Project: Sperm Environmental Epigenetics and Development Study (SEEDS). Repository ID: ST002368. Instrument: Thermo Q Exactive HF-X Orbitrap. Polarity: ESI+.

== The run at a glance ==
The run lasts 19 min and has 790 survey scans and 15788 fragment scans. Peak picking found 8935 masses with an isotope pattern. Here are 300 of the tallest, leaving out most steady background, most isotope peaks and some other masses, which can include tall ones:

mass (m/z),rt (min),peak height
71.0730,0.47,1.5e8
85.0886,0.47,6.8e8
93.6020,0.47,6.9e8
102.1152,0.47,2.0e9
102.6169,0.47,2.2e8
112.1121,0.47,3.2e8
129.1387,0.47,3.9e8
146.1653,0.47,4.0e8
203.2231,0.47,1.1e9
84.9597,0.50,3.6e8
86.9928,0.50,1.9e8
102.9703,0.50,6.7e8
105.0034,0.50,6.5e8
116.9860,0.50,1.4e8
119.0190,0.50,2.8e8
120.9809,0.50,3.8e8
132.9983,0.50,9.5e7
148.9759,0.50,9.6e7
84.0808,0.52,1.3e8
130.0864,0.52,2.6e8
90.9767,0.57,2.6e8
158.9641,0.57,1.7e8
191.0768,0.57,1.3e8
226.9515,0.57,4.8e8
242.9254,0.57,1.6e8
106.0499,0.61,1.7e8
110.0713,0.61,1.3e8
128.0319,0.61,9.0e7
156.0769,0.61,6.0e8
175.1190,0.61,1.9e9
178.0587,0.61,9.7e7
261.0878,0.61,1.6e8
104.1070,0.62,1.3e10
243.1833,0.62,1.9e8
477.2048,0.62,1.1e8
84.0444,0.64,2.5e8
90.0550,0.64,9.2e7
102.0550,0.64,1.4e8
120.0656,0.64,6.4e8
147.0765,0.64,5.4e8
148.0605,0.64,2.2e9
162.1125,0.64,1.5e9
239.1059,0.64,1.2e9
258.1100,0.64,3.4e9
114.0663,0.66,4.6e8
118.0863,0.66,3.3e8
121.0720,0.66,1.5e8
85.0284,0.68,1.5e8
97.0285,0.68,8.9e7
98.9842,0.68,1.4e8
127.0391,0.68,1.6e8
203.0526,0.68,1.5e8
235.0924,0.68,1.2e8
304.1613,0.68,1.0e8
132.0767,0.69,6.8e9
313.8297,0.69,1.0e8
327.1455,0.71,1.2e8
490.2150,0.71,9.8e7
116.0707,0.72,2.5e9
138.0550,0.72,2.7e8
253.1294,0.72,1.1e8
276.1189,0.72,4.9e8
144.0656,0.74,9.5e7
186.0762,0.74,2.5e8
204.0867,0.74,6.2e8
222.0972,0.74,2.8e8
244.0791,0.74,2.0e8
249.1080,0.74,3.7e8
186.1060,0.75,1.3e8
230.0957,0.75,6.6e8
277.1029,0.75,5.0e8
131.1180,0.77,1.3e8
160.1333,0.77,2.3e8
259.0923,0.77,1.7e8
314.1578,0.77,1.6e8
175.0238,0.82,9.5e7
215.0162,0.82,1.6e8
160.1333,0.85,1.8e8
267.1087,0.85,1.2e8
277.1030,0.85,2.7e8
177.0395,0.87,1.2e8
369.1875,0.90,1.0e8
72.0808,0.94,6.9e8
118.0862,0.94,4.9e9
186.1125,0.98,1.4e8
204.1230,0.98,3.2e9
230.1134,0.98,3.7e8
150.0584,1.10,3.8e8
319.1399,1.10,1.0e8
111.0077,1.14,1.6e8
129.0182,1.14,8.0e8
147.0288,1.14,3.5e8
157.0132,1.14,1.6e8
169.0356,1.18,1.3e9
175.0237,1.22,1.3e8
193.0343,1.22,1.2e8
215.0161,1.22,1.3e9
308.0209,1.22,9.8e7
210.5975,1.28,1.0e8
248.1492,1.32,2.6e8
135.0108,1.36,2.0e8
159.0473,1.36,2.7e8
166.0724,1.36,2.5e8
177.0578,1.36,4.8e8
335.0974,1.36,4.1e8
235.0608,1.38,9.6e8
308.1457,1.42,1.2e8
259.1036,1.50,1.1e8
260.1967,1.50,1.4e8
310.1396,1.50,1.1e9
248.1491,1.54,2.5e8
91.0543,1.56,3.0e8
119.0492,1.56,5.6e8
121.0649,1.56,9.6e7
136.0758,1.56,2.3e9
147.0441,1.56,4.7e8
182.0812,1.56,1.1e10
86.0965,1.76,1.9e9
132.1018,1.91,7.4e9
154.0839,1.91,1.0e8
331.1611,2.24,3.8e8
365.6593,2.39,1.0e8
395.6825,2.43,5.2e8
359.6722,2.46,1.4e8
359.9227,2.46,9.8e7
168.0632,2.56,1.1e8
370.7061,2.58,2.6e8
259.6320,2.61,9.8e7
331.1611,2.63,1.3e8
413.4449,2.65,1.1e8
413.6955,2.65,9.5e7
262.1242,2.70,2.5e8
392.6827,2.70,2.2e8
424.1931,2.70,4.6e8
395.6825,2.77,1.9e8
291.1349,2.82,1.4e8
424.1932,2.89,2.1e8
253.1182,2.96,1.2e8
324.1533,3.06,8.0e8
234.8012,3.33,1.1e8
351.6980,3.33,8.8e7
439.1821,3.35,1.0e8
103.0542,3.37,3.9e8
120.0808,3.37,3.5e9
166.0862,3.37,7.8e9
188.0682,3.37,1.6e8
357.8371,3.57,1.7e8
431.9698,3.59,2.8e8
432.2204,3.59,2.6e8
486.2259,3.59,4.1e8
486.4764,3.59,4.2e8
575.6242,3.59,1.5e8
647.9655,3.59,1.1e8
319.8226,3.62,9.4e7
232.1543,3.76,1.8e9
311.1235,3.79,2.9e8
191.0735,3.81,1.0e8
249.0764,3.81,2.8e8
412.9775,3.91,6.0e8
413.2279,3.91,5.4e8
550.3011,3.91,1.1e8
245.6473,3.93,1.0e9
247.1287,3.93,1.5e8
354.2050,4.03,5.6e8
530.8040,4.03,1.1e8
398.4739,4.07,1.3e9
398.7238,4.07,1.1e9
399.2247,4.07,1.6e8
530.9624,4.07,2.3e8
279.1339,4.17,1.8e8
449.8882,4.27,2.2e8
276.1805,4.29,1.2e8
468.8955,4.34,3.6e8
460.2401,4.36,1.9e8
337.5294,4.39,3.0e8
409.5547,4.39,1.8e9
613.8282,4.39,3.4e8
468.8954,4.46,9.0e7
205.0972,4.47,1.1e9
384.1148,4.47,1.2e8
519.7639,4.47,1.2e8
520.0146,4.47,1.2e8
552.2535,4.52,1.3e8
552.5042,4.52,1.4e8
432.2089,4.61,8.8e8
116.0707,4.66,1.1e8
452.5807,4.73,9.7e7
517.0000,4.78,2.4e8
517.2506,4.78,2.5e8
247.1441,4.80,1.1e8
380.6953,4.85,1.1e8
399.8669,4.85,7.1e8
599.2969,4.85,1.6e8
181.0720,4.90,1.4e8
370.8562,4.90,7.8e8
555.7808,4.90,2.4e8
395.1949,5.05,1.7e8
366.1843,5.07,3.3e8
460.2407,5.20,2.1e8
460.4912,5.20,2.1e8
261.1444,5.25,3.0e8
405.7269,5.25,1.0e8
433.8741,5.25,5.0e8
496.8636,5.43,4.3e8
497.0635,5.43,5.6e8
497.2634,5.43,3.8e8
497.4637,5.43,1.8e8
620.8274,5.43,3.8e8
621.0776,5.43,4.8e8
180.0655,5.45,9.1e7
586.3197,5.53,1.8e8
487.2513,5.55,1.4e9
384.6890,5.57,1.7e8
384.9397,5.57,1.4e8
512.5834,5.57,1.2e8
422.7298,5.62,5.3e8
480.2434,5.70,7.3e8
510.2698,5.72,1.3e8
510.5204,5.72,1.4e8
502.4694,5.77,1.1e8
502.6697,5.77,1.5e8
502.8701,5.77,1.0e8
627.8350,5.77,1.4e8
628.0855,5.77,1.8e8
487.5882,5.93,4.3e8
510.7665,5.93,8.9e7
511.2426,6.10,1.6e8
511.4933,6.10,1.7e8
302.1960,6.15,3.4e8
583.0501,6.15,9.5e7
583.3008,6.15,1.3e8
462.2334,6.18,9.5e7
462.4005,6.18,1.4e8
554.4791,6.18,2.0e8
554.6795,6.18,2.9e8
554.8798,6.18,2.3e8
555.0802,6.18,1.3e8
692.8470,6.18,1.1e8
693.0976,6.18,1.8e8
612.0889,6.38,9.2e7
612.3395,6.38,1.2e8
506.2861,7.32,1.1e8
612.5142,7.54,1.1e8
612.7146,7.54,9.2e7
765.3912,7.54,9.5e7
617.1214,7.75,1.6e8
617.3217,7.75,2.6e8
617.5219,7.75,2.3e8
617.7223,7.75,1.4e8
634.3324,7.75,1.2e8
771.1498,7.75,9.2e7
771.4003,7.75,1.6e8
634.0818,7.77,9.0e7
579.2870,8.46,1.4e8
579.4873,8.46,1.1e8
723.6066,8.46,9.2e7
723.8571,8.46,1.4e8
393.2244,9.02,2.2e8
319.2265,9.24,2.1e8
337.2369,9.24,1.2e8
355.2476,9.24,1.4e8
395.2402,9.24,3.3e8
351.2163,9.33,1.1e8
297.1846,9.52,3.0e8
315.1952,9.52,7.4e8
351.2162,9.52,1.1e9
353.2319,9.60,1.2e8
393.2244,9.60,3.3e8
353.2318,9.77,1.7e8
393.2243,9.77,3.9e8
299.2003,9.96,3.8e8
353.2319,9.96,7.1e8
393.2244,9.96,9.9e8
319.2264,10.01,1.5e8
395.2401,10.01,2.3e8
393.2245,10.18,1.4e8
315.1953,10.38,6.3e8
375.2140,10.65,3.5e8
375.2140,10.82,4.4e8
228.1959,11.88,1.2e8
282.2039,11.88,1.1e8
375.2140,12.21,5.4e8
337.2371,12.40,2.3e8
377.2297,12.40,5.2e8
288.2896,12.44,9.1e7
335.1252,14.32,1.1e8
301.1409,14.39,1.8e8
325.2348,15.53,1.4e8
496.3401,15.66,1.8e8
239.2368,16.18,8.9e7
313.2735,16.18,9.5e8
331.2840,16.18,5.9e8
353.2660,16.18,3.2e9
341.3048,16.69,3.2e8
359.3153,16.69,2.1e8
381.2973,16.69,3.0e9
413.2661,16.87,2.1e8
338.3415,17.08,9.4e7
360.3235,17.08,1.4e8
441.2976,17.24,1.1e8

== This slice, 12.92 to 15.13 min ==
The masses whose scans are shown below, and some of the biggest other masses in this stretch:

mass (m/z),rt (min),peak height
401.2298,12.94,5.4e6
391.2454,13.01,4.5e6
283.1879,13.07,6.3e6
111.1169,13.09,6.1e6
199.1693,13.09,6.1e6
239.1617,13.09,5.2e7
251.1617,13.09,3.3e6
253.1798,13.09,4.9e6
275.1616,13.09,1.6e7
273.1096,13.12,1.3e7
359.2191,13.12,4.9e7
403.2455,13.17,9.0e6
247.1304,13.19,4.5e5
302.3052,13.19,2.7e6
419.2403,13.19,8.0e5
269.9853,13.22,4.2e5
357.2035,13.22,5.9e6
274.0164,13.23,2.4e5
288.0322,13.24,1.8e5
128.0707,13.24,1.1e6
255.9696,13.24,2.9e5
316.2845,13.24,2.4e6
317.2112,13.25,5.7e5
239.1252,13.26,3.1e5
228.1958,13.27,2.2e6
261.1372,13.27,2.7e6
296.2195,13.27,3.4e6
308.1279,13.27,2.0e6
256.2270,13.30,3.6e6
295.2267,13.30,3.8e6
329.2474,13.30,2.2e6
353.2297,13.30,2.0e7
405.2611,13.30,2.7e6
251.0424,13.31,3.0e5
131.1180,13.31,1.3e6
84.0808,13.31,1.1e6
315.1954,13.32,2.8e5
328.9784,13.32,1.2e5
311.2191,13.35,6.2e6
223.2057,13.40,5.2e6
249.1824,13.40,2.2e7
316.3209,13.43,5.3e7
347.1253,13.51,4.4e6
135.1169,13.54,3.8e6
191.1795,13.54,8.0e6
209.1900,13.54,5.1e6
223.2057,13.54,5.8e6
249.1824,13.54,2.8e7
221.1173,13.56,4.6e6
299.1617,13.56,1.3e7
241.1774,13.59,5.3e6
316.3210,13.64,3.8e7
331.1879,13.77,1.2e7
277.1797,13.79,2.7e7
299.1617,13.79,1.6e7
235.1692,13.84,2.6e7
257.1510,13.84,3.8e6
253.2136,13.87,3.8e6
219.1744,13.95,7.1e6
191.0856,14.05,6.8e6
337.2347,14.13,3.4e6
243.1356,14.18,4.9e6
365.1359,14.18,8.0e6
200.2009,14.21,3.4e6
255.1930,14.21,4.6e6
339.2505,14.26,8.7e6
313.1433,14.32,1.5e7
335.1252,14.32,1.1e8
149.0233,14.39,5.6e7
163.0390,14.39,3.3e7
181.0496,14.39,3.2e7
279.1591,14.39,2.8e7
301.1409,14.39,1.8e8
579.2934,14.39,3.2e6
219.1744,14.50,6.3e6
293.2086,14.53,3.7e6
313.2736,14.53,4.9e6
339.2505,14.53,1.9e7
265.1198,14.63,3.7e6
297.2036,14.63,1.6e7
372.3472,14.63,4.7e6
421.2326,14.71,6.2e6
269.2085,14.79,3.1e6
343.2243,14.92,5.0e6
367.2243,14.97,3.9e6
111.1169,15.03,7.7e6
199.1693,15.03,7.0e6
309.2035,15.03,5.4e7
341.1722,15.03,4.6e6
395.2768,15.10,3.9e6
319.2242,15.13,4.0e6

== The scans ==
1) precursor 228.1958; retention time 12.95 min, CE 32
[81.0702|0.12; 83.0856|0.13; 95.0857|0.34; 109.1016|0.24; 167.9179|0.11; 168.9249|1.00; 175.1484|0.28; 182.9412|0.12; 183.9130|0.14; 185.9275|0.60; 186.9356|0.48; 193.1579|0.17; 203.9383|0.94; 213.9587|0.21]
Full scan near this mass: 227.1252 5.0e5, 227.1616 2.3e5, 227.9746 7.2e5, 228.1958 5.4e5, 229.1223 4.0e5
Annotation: Composition C13H26NO2+; not identified further. Another ion of the same compound would help confirm this. Some main peaks are unassigned, so the spectrum may be mixed. The spectrum may be mixed.

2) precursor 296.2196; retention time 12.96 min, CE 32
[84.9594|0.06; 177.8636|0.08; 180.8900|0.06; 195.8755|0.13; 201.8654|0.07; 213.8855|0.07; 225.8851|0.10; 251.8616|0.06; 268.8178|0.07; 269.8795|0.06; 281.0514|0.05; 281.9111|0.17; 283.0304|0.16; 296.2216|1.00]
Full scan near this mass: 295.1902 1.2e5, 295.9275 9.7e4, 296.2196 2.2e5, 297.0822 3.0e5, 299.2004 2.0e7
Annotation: Reads as inorganic or metal-containing ion. Confidence 0.80.

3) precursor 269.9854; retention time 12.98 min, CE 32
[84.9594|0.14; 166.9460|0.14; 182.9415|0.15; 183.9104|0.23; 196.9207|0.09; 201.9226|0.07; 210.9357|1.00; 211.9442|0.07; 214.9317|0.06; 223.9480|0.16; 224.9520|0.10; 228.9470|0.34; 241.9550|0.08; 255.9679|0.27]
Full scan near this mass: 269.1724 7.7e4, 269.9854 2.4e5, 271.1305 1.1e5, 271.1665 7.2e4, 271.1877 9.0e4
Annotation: Reads as inorganic or metal-containing ion. Confidence 0.80.

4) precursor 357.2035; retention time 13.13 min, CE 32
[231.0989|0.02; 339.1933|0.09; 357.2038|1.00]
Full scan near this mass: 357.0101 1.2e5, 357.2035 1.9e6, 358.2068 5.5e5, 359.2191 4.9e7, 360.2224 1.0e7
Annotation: C20H30NaO4+; most likely C20H30O4 as [M+Na]+. No structure assigned. This scan alone may not settle the call. Confidence 0.71.
Peak assignments: m/z 231.0989 C12H16NaO3+; m/z 339.1933 C20H28NaO3+ (H2O lost); m/z 357.2038 C20H30NaO4+ precursor

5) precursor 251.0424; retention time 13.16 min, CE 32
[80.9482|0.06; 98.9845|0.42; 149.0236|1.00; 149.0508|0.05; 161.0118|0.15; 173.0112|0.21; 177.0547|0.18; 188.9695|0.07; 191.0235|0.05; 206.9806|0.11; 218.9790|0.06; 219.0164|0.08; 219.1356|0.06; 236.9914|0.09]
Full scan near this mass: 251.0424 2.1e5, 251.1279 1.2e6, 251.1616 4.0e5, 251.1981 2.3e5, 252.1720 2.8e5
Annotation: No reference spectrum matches. Candidate ion formulas, none certain: C8H12ClN2O5+ 0.11. The spectrum may be mixed.

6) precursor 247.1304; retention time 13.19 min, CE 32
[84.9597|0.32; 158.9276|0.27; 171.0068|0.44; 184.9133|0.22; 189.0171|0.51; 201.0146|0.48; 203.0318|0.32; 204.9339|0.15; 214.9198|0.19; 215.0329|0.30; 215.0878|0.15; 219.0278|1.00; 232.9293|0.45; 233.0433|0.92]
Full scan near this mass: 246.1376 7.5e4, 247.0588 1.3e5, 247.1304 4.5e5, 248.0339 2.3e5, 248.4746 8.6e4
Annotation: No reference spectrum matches. No confident formula.

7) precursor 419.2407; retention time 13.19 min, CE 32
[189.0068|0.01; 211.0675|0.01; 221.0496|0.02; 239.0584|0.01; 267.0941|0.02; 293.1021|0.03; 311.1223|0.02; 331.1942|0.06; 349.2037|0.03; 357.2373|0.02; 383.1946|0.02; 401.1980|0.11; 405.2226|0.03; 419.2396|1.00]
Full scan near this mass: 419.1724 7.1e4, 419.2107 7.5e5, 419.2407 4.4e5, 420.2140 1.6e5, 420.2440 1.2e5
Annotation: Best ion formula, uncertain: C22H36NaO6+. Another ion of the same compound would help confirm this. The spectrum may be mixed.

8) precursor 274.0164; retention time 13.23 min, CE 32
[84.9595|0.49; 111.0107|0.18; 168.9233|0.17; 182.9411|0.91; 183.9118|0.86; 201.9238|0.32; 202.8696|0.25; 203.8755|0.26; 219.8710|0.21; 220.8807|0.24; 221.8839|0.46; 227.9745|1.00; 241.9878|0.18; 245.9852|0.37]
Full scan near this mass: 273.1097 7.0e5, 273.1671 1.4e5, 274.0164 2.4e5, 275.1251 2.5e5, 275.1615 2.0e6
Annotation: Reads as inorganic or metal-containing ion. Confidence 0.80.

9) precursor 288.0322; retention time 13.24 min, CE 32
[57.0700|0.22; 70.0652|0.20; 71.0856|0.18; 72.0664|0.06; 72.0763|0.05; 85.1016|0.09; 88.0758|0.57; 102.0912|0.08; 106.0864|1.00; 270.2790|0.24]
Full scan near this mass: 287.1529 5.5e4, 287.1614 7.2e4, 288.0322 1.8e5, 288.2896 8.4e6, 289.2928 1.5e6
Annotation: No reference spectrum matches. No confident formula. Fragments with one fitting formula: 85.1016 C6H13+, 71.0856 C5H11+, 70.0652 C4H8N+, 57.0700 C4H9+. The spectrum may be mixed.

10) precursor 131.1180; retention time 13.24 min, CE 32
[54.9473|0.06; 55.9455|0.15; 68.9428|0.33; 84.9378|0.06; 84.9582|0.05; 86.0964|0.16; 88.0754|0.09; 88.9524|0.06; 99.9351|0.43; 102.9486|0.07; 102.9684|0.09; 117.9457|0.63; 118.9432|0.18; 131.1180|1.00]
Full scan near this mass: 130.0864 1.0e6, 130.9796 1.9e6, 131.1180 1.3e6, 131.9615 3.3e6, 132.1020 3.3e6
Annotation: Reads as inorganic or metal-containing ion. Confidence 0.80. The spectrum may be mixed.

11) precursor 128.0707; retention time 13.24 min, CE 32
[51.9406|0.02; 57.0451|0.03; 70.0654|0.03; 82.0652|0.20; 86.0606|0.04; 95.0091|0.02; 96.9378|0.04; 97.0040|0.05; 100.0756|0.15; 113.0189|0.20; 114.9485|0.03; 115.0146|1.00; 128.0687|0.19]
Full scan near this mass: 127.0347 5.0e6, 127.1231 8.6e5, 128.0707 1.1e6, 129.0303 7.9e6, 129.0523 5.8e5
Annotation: Best ion formula, uncertain: C6H10NO2+. This spectrum alone may not be enough to confirm it. Some main peaks are unassigned, so the spectrum may be mixed.

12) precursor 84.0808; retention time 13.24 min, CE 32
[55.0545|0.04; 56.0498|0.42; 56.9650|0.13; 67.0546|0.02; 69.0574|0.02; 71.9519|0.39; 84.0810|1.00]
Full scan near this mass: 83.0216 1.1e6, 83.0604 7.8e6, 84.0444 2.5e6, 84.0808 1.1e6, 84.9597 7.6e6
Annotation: Composition C5H10N+; not identified further. This scan alone may not settle the call. The spectrum may be mixed.

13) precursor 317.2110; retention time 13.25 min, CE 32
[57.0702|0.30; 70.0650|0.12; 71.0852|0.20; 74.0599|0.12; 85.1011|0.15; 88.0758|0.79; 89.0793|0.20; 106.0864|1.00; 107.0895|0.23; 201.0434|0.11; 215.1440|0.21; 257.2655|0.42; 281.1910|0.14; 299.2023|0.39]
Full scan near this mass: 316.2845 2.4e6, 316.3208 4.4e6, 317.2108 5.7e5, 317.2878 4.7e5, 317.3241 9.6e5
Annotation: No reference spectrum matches. No confident formula. Fragments with one fitting formula: 106.0864 C4H12NO2+, 88.0758 C4H10NO+, 85.1011 C6H13+, 74.0599 C3H8NO+, 71.0852 C5H11+, 70.0650 C4H8N+, 57.0702 C4H9+. The spectrum may be mixed.

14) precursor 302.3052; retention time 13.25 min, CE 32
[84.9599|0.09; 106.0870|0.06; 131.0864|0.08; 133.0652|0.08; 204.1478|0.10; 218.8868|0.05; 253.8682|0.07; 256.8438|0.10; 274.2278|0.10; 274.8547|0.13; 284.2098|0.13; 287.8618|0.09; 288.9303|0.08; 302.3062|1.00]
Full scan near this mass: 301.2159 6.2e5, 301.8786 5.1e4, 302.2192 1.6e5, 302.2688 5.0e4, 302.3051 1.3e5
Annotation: Best ion formula, uncertain: C18H40NO2+. The spectrum may be mixed.

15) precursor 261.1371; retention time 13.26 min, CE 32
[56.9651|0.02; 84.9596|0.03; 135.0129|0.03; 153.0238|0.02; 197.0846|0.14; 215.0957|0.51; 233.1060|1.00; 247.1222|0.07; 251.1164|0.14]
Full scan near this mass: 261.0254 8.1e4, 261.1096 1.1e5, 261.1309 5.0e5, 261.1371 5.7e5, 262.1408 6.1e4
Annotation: Reads as metal adduct ion. Confidence 0.74. The spectrum may be mixed.

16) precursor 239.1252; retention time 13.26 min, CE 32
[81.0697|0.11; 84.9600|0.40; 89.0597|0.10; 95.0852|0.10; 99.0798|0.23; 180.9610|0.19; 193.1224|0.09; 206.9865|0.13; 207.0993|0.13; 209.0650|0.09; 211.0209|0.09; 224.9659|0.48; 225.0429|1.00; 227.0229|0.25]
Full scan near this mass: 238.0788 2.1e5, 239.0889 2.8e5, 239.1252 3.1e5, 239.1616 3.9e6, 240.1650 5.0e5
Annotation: Reads as metal adduct ion. Confidence 0.93. The spectrum may be mixed.

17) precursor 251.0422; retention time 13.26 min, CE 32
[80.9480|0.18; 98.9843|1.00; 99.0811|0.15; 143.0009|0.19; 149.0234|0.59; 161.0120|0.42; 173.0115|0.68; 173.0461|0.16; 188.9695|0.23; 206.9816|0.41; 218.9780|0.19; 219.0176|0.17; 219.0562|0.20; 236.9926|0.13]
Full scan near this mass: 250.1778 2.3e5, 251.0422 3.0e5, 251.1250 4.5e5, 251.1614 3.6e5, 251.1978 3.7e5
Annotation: Reads as metal adduct ion. Confidence 0.53. The spectrum may be mixed.

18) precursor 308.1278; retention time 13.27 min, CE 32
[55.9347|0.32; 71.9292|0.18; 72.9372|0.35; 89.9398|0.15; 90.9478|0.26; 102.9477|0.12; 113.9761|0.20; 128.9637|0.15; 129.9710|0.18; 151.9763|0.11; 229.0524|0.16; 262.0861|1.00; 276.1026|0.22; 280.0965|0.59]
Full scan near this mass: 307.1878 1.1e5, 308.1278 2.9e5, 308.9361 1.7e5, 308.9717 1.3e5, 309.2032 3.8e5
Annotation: Likely iron adduct ion: FeC12H28O5+. Confidence 0.92.

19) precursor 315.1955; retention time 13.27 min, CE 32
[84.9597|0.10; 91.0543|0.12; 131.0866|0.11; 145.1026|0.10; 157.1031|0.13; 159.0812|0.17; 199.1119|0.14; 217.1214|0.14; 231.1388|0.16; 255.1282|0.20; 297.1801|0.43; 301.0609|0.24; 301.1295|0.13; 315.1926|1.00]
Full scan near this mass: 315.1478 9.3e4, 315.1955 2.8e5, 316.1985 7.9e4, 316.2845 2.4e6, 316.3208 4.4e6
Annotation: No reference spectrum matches. No confident formula. Fragments with one fitting formula: 91.0543 C7H7+.

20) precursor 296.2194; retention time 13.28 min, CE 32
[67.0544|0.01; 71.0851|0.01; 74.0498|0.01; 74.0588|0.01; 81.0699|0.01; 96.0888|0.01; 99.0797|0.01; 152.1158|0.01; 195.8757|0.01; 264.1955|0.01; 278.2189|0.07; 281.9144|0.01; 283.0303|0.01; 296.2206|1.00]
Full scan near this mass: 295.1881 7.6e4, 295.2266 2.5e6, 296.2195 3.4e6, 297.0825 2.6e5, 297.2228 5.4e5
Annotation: Reads as inorganic or metal-containing ion. This scan alone may not settle the call. Confidence 0.78.

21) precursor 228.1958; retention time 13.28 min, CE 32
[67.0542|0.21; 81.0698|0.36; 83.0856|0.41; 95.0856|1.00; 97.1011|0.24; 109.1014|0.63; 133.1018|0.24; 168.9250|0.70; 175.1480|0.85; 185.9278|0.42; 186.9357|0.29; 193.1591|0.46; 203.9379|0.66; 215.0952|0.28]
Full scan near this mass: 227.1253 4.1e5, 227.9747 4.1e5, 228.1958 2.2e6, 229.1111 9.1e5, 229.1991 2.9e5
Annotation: Composition C13H26NO2+; not identified further. Confidence 0.99.
Peak assignments: m/z 67.0542 C5H7+; m/z 81.0698 C6H9+; m/z 83.0856 C6H11+; m/z 95.0856 C7H11+; m/z 97.1011 C7H13+; m/z 109.1014 C8H13+; m/z 133.1018 C10H13+; m/z 175.1480 C13H19+ (2 H2O + NH3 lost); m/z 193.1591 C13H21O+ (H2O + NH3 lost)

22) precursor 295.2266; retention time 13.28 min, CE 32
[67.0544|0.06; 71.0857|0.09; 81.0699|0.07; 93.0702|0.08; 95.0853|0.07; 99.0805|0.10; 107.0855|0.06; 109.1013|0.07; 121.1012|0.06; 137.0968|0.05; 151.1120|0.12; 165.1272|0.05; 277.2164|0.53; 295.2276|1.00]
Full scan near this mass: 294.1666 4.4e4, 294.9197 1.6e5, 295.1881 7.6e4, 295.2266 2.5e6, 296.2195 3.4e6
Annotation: Composition C18H31O3+; not identified further. Confidence 1.00. Likely class: Fatty Acyls.
Peak assignments: m/z 67.0544 C5H7+; m/z 71.0857 C5H11+; m/z 81.0699 C6H9+; m/z 93.0702 C7H9+; m/z 95.0853 C7H11+; m/z 99.0805 C6H11O+; m/z 107.0855 C8H11+; m/z 109.1013 C8H13+; m/z 121.1012 C9H13+; m/z 137.0968 C9H13O+; m/z 151.1120 C10H15O+; m/z 165.1272 C11H17O+; m/z 277.2164 C18H29O2+ (H2O lost); m/z 295.2276 C18H31O3+ precursor

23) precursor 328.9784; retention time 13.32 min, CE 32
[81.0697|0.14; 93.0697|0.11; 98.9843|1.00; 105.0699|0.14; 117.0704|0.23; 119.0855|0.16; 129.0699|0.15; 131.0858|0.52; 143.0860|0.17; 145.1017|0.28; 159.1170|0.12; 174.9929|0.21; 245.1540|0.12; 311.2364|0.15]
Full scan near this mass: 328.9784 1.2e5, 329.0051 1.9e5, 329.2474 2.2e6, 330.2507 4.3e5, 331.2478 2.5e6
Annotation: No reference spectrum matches. No confident formula. Fragments with one fitting formula: 119.0855 C9H11+, 117.0704 C9H9+, 105.0699 C8H9+, 93.0697 C7H9+, 81.0697 C6H9+. The spectrum may be mixed.

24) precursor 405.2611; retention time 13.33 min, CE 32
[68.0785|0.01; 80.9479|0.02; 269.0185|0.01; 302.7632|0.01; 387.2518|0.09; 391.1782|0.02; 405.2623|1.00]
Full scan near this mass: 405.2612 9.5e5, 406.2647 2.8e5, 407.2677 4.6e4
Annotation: Best ion formula, uncertain: C22H38NaO5+. This scan alone may not settle the call. Confidence 0.72.
Peak assignments: m/z 387.2518 C22H36NaO4+ (H2O lost); m/z 405.2623 C22H38NaO5+ precursor
Ranked candidates for C22H38O5 [M+Na]+: misoprostol, CCCCC(C)(O)CC=CC1C(O)CC(=O)C1CCCCCCC(=O)OC, p=0.09; 15(R)-15-methyl Prostaglandin F2-alpha methyl ester, CCCCCC(C)(O)C=CC1C(O)CC(O)C1CC=CCCCC(=O)OC, p=0.05; other, p=0.86

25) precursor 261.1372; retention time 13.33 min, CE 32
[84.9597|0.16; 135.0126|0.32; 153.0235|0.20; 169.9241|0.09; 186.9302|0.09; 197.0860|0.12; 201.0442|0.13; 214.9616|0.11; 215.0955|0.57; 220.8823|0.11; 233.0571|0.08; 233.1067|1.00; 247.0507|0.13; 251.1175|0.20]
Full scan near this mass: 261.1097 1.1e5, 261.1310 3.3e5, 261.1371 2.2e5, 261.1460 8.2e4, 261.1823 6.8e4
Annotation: Reads as metal adduct ion. This scan alone may not settle the call. Confidence 0.73. The spectrum may be mixed.

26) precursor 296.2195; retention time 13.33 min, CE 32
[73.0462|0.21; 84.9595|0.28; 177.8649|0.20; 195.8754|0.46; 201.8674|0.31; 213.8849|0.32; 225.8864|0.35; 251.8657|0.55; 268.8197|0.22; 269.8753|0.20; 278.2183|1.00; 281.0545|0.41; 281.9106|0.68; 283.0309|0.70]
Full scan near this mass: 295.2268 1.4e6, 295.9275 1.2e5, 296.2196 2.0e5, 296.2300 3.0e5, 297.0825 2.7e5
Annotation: Reads as inorganic or metal-containing ion. Confidence 0.80. The spectrum may be mixed.

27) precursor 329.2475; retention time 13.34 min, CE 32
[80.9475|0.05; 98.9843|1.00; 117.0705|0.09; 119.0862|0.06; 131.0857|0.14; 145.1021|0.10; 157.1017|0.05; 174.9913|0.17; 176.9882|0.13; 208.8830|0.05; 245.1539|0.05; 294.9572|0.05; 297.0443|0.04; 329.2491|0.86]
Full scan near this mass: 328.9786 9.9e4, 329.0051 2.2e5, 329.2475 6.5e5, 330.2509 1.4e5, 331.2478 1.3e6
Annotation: Composition C22H33O2+; not identified further. This scan alone may not settle the call. Some main peaks are unassigned, so the spectrum may be mixed.

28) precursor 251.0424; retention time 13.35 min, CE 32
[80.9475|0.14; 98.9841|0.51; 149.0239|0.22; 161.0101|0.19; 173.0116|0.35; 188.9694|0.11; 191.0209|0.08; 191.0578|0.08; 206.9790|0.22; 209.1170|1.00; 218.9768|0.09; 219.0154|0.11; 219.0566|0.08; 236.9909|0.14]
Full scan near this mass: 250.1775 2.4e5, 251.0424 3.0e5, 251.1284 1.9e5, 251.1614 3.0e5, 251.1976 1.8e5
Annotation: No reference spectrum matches. No confident formula. The spectrum may be mixed.

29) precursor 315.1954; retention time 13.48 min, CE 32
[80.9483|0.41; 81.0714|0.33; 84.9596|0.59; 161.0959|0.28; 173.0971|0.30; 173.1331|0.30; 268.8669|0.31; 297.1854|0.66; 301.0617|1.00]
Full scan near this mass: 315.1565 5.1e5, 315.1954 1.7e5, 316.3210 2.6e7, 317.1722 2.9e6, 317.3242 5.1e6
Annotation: Best ion formula, uncertain: C20H27O3+. The spectrum may be mixed.

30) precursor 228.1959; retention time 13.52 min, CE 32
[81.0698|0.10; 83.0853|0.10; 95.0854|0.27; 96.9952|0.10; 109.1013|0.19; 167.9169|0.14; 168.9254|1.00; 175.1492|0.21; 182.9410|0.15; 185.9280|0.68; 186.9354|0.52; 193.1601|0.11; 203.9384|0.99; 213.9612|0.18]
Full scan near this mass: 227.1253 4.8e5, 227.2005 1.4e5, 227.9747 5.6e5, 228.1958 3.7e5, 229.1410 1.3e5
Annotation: Best ion formula, uncertain: C13H26NO2+. This spectrum alone may not be enough to confirm it. Some main peaks are unassigned, so the spectrum may be mixed. The spectrum may be mixed.

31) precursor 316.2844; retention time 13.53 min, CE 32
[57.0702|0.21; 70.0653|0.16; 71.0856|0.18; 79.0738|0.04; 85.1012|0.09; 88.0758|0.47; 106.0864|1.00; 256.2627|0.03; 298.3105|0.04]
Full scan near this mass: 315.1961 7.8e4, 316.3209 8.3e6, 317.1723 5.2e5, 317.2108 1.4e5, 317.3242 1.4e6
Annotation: C18H38NO3+; most likely C18H37NO3 as [M+H]+. No structure assigned. Confidence 0.70. The spectrum may be mixed.
Peak assignments: m/z 57.0702 C4H9+; m/z 70.0653 C4H8N+; m/z 71.0856 C5H11+; m/z 85.1012 C6H13+; m/z 88.0758 C4H10NO+; m/z 106.0864 C4H12NO2+
Ranked candidates for C18H37NO3 [M+H]+: N,N-bis(2-hydroxyethyl)tetradecanamide, CCCCCCCCCCCCCC(=O)N(CCO)CCO, p=0.25; other, p=0.75

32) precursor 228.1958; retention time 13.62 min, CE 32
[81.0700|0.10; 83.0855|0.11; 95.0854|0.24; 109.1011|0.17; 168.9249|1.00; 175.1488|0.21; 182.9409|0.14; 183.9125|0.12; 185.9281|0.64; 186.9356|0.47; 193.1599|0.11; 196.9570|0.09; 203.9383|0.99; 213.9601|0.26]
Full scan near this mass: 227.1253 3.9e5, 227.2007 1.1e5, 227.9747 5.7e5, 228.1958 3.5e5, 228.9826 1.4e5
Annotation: Best ion formula, uncertain: C13H26NO2+. This spectrum alone may not be enough to confirm it. Some main peaks are unassigned, so the spectrum may be mixed. The spectrum may be mixed.

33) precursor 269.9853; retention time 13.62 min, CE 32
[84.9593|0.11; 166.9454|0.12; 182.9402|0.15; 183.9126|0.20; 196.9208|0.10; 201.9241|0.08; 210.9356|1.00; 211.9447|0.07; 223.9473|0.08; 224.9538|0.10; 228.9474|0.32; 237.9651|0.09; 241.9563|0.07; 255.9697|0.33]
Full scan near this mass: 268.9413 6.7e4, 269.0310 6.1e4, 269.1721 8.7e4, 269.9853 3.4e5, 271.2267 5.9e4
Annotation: Reads as inorganic or metal-containing ion. Confidence 0.80.

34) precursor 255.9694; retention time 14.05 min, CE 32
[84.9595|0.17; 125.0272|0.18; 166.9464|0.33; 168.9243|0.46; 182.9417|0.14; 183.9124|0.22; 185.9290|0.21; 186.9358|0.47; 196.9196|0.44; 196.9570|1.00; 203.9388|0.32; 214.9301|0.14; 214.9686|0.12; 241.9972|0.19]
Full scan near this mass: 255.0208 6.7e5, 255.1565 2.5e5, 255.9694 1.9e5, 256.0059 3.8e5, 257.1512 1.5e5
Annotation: Reads as inorganic or metal-containing ion. Confidence 0.80. The spectrum may be mixed.

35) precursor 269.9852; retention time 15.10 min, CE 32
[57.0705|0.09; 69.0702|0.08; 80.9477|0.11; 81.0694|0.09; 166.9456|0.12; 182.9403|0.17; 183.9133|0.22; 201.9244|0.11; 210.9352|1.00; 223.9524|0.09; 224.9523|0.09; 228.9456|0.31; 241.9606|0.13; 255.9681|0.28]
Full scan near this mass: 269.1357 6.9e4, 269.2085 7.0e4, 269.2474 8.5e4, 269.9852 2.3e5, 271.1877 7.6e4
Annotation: Reads as inorganic or metal-containing ion. Confidence 0.80.

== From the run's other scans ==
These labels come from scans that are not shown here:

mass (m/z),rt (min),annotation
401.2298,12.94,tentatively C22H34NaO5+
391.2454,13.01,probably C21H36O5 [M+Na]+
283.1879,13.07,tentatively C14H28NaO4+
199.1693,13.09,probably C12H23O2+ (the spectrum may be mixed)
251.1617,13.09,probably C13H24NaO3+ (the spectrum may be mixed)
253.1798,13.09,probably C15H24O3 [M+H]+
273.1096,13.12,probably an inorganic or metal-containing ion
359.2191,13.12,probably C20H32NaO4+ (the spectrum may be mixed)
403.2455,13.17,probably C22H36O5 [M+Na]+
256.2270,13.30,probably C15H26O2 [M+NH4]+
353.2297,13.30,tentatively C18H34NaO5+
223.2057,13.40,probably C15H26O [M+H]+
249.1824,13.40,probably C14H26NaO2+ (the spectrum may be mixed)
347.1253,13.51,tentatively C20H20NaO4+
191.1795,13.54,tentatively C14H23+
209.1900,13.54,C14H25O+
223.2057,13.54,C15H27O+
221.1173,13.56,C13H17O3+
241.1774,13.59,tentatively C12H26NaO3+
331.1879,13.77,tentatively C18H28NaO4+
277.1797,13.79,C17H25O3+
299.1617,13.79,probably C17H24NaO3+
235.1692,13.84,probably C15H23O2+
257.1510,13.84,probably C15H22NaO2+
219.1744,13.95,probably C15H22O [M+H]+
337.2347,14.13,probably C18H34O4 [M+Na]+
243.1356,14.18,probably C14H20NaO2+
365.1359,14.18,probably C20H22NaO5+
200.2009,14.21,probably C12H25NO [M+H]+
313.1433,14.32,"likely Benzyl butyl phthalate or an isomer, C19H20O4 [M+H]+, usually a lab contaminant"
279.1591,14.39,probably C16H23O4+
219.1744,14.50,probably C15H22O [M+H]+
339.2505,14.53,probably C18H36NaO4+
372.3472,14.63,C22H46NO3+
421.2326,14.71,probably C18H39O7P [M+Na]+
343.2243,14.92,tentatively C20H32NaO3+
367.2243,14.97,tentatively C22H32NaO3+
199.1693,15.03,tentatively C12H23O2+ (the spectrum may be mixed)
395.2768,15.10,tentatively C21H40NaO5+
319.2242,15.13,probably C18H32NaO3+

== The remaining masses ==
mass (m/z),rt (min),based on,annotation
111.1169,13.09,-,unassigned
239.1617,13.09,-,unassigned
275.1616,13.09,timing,probably [M+Na]+ of the molecule that gives 253.1798 (C15H24O3)
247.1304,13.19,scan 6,unassigned
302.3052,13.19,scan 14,tentatively C18H40NO2+ (the spectrum may be mixed)
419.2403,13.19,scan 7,tentatively C22H36NaO6+ (the spectrum may be mixed)
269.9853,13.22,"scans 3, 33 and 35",probably an inorganic or metal-containing ion
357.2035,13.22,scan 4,probably C20H30O4 [M+Na]+
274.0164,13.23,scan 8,probably an inorganic or metal-containing ion
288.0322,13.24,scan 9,unassigned
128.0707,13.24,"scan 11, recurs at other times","tentatively C6H10NO2+ (the spectrum may be mixed) (perhaps background, or a peak's tail)"
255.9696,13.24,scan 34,probably an inorganic or metal-containing ion
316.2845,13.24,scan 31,probably C18H37NO3 [M+H]+ (the spectrum may be mixed)
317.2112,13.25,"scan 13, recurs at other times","unassigned (perhaps background, or a peak's tail)"
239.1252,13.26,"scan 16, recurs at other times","probably a metal adduct ion (perhaps background, or a peak's tail)"
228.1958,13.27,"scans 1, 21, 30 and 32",probably C13H26NO2+ (the spectrum may be mixed)
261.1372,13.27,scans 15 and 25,probably a metal adduct ion
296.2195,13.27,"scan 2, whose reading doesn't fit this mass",unassigned
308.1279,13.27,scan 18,probably an iron adduct ion
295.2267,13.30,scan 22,C18H31O3+
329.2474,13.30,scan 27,probably C22H33O2+ (the spectrum may be mixed)
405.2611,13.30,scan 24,tentatively C22H38NaO5+
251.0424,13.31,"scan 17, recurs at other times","probably a metal adduct ion (perhaps background, or a peak's tail)"
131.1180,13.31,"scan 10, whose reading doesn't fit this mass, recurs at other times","unassigned (perhaps background, or a peak's tail)"
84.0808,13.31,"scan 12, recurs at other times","probably C5H10N+ (the spectrum may be mixed) (perhaps background, or a peak's tail)"
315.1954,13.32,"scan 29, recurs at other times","tentatively C20H27O3+ (the spectrum may be mixed) (perhaps background, or a peak's tail)"
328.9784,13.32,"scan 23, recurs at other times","unassigned (perhaps background, or a peak's tail)"
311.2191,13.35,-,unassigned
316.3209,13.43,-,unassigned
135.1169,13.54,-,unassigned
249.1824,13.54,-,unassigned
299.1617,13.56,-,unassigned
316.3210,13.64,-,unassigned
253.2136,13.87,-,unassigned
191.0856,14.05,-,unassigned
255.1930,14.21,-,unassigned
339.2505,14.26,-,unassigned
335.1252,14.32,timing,"probably [M+Na]+ of the molecule that gives 313.1433 (likely Benzyl butyl phthalate or an isomer), usually a lab contaminant"
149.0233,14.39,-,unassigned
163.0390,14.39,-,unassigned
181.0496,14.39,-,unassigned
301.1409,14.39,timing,probably [M+Na]+ of the molecule that gives 279.1591 (C16H22O4)
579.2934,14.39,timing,probably [2M+Na]+ of the molecule that gives 279.1591 (C16H22O4)
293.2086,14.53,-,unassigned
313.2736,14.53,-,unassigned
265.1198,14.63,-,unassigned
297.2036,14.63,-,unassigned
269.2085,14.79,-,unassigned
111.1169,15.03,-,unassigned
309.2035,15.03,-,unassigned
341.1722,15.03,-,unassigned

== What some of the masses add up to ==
- At 13.09 min, 2 masses probably come from one molecule, C15H24O3: 253.1798 [M+H]+ and 275.1616 [M+Na]+.
- At 14.32 min, 2 masses probably come from one molecule, likely Benzyl butyl phthalate or an isomer (C19H20O4), usually a lab contaminant: 313.1433 [M+H]+ and 335.1252 [M+Na]+.
- At 14.39 min, 3 masses probably come from one molecule, C16H22O4: 279.1591 [M+H]+, 301.1409 [M+Na]+ and 579.2934 [2M+Na]+.